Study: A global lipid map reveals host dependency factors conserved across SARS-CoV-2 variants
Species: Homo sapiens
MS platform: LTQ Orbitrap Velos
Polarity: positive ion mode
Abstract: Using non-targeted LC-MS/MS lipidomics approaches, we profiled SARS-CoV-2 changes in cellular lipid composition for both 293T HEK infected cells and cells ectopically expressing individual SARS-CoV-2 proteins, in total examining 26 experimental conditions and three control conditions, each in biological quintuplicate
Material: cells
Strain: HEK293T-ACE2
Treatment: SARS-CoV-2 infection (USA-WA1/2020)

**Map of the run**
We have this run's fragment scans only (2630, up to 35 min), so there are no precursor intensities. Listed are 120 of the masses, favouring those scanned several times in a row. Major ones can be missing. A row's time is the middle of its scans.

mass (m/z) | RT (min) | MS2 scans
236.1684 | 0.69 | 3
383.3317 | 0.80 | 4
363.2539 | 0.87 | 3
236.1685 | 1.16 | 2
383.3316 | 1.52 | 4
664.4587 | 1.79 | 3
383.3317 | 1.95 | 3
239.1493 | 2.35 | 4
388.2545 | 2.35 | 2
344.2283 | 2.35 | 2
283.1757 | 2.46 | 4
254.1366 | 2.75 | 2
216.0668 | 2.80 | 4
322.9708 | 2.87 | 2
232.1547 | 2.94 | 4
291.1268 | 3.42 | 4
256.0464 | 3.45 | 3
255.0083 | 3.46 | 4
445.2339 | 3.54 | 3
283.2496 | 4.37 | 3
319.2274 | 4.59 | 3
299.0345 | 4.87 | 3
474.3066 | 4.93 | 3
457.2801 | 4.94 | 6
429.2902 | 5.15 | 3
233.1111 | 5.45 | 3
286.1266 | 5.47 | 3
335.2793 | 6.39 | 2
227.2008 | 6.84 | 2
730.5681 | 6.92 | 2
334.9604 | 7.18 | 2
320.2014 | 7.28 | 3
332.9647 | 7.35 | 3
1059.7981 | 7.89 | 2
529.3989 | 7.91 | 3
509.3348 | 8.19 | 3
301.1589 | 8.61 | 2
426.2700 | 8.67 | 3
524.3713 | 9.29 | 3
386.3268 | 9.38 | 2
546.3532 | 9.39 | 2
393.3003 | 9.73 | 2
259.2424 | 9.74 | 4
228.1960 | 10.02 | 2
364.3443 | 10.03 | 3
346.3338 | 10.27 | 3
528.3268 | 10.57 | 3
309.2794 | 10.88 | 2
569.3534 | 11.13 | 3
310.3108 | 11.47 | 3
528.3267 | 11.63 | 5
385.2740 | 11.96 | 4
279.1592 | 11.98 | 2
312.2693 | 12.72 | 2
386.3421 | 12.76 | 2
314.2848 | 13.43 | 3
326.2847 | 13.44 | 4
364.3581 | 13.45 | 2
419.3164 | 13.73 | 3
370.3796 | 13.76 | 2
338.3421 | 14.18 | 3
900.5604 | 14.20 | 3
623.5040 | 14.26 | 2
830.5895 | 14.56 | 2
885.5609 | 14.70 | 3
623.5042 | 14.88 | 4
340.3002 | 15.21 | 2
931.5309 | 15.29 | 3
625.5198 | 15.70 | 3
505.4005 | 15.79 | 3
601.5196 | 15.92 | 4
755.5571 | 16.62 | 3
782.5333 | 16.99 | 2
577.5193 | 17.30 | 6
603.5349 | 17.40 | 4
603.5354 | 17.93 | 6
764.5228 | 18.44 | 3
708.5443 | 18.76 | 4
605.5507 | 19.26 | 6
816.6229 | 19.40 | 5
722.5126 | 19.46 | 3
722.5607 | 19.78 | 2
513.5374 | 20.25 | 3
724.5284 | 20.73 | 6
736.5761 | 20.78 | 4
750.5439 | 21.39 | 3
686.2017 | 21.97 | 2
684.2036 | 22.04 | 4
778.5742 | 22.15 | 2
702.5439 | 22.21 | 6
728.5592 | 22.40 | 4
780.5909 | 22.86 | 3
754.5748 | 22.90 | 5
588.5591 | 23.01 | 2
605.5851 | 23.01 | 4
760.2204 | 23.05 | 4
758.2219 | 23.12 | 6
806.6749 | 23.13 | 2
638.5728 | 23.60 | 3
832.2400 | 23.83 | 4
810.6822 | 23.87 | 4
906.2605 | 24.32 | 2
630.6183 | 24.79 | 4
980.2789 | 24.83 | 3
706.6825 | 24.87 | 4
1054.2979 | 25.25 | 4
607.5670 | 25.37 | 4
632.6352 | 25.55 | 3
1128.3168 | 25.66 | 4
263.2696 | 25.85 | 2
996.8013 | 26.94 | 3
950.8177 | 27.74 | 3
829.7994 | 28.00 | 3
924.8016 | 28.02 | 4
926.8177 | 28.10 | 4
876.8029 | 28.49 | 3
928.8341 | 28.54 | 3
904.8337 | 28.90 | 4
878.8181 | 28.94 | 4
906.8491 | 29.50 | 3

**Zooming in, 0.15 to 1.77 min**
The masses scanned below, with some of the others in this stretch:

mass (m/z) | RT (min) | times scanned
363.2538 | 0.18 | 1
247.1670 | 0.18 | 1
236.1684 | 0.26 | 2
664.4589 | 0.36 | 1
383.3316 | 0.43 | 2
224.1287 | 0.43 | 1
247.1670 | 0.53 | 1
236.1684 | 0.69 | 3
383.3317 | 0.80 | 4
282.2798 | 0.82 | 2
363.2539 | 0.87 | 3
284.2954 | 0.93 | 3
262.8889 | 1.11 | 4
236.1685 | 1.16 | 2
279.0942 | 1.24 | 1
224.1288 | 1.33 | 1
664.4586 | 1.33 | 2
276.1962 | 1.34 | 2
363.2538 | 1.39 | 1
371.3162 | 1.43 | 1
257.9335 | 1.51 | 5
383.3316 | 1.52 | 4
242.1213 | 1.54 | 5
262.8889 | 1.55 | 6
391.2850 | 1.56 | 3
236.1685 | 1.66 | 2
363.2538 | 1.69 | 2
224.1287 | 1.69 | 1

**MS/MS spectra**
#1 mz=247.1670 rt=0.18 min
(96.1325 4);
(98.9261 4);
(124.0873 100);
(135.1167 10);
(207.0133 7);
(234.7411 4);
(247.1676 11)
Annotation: The ion at 124.0873 would be the monomer if this is a proton-bound dimer. By mass alone: 135.1167 C10H15+, 124.0873 C6H10N3+. Ranked ion formulas (unconfirmed): C12H19N6+, score 0.38.

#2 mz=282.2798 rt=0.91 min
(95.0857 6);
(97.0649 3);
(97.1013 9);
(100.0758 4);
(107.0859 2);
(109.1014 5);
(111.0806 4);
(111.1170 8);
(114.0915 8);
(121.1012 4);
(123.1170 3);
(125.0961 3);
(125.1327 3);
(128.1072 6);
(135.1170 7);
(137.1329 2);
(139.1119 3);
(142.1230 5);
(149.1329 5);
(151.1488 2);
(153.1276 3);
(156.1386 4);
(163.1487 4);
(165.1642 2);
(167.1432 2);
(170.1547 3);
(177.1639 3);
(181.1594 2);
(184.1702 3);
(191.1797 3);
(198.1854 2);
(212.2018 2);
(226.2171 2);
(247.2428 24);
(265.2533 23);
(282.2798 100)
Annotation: A weak lead: FA 18:1 amide, C18H35NO, [M+H]+.
Peak formulas, by exact mass:
95.0857 C7H11+
97.0649 C6H9O+
97.1013 C7H13+
100.0758 C5H10NO+
107.0859 C8H11+
109.1014 C8H13+
111.0806 C7H11O+
111.1170 C8H15+
114.0915 C6H12NO+
121.1012 C9H13+
123.1170 C9H15+
125.0961 C8H13O+
125.1327 C9H17+
128.1072 C7H14NO+
135.1170 C10H15+
137.1329 C10H17+
139.1119 C9H15O+
142.1230 C8H16NO+
149.1329 C11H17+
151.1488 C11H19+
153.1276 C10H17O+
156.1386 C9H18NO+
165.1642 C12H21+
167.1432 C11H19O+
170.1547 C10H20NO+
181.1594 C12H21O+
184.1702 C11H22NO+ (C7H14 lost)
198.1854 C12H24NO+ (C6H12 lost)
212.2018 C13H26NO+ (C5H10 lost)
226.2171 C14H28NO+ (C4H8 lost)
247.2428 C18H31+ (H2O + NH3 lost)
265.2533 C18H33O+ (NH3 lost)
282.2798 C18H36NO+ (precursor)

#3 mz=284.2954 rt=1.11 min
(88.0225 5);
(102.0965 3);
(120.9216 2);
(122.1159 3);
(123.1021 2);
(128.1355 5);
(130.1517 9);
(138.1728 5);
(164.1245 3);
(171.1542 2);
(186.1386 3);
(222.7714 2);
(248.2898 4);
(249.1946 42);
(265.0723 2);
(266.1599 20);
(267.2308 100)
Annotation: Ion formula probably C18H38NO+. Much of the strong signal is not assigned to this ion.

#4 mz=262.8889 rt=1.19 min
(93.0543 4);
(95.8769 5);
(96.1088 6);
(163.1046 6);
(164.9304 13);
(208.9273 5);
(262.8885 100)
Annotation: Reads as inorganic or metal-containing ion. This scan alone may not settle the call.

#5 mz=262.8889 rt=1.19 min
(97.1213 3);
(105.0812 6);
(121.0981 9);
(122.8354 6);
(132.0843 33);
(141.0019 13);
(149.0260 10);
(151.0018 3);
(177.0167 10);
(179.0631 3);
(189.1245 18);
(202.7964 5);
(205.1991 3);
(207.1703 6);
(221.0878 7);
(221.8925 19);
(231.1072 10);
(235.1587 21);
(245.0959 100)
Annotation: Reads as inorganic or metal-containing ion. This scan alone may not settle the call.

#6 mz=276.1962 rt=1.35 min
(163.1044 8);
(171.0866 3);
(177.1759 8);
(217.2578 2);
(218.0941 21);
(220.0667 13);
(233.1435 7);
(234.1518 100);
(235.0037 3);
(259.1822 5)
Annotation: Ion formula probably C17H26NO2+. This scan alone may not settle the call. Much of the strong signal is not assigned to this ion.

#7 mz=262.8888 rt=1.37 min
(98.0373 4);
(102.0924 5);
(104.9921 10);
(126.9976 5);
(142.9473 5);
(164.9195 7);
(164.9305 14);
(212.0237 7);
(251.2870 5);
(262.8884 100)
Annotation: Reads as inorganic or metal-containing ion. This scan alone may not settle the call.

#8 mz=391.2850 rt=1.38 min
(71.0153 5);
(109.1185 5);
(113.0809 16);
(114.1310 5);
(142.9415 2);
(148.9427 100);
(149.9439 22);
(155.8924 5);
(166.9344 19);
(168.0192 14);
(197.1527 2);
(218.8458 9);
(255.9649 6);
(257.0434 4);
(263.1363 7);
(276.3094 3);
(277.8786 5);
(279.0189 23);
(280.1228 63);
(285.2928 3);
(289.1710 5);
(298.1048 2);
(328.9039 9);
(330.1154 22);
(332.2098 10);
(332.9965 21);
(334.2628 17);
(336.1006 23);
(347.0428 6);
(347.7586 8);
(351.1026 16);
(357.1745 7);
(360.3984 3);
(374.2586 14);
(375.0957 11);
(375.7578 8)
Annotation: The ion is C24H39O4+. This scan alone may not settle the call. Much of the strong signal is not assigned to this ion.

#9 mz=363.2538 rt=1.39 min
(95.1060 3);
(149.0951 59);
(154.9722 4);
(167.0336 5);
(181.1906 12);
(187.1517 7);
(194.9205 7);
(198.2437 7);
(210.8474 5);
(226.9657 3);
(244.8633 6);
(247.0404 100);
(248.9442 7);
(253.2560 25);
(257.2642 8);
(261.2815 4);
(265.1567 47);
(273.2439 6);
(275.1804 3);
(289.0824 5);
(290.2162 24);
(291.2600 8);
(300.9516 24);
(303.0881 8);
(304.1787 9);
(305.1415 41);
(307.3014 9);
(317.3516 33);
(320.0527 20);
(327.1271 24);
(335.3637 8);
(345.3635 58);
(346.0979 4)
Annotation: Ion formula probably C22H35O4+. This scan alone may not settle the call. Much of the strong signal is not assigned to this ion.

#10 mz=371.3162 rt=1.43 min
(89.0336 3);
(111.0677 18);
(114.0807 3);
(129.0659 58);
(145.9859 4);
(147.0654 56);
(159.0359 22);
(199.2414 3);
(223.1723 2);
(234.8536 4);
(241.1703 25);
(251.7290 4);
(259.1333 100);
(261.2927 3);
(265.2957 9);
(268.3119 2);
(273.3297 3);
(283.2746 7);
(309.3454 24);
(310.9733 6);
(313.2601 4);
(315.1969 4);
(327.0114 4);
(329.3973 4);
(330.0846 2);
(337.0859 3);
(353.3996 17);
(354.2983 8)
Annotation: By mass alone: 147.0654 C6H11O4+, 129.0659 C5H9N2O2+.

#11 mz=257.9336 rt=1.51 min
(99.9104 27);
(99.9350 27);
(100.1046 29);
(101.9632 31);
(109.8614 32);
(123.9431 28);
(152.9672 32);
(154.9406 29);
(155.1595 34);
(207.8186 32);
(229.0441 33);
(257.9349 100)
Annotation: Reads as inorganic or metal-containing ion.

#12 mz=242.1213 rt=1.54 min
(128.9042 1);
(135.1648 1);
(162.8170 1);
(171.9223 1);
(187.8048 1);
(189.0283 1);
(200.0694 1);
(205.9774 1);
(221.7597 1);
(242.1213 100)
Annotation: Ion formula probably C12H20NO2S+. This scan alone may not settle the call.

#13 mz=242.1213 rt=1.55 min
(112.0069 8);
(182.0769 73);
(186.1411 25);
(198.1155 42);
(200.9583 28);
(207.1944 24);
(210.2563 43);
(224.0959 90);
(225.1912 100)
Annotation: Ion formula probably C12H20NO2S+. This scan alone may not settle the call. Much of the strong signal is not assigned to this ion.

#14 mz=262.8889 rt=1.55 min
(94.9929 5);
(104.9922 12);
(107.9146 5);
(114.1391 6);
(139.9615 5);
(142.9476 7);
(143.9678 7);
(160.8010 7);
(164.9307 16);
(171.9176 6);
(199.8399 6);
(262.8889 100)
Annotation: Reads as inorganic or metal-containing ion.

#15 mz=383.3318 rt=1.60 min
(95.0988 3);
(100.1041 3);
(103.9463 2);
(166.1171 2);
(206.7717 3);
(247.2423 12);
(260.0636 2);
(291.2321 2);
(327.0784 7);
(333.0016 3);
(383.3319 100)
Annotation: Ion formula probably C27H43O+. This scan alone may not settle the call.

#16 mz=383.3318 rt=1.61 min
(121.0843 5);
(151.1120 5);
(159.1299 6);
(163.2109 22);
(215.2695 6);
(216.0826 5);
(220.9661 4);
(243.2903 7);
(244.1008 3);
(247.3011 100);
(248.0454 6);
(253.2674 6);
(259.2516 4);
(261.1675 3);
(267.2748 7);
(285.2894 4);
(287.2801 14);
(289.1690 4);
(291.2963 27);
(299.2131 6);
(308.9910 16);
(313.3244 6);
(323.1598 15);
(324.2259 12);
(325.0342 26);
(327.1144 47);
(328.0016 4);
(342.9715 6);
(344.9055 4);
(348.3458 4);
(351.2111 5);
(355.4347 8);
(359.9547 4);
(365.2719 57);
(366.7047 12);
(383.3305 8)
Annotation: Ion formula probably C27H43O+. This scan alone may not settle the call. Much of the strong signal is not assigned to this ion.

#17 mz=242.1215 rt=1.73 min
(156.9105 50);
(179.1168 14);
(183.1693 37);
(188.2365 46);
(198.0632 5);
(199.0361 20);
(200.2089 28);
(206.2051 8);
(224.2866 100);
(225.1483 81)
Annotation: Ion formula probably C12H20NO2S+. This scan alone may not settle the call. Much of the strong signal is not assigned to this ion.

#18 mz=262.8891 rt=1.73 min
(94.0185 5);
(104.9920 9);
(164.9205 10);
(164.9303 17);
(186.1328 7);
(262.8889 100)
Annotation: Reads as inorganic or metal-containing ion. This scan alone may not settle the call.

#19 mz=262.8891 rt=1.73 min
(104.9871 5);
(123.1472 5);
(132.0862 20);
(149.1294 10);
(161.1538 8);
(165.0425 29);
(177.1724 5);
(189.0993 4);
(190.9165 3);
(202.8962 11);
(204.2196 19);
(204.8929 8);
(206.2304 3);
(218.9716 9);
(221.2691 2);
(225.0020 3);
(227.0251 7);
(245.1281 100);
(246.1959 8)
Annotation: Reads as inorganic or metal-containing ion. This scan alone may not settle the call.

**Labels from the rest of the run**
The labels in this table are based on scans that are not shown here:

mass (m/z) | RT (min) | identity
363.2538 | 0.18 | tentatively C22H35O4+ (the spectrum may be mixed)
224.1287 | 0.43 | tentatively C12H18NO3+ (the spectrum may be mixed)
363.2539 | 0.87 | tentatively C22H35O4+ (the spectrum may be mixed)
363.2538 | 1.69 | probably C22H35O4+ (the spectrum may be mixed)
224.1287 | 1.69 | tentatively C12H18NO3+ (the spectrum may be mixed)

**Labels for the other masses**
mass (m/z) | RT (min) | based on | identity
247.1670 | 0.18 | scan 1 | no label
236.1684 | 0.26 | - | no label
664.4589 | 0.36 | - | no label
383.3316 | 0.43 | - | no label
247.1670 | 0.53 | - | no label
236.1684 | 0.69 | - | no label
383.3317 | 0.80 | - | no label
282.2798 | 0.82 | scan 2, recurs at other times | tentatively FA 18:1 amide, C18H35NO [M+H]+, usually a lab contaminant (perhaps background, or a peak's tail)
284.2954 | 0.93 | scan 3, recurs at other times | tentatively C18H38NO+ (the spectrum may be mixed) (perhaps background, or a peak's tail)
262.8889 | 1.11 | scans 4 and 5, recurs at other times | probably an inorganic or metal-containing ion (perhaps background, or a peak's tail)
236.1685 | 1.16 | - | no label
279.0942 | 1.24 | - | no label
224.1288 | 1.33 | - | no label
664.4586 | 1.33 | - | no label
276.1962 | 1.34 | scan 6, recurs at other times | tentatively C17H26NO2+ (the spectrum may be mixed) (perhaps background, or a peak's tail)
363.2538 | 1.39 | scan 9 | tentatively C22H35O4+ (the spectrum may be mixed)
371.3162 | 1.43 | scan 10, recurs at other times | no label (perhaps background, or a peak's tail)
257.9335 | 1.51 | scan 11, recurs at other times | probably an inorganic or metal-containing ion (perhaps background, or a peak's tail)
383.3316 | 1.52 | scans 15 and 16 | tentatively C27H43O+
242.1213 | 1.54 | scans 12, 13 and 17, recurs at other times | tentatively C12H20NO2S+ (perhaps background, or a peak's tail)
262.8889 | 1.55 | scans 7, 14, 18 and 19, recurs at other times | probably an inorganic or metal-containing ion (perhaps background, or a peak's tail)
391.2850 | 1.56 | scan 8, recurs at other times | probably C24H39O4+ (the spectrum may be mixed) (perhaps background, or a peak's tail)
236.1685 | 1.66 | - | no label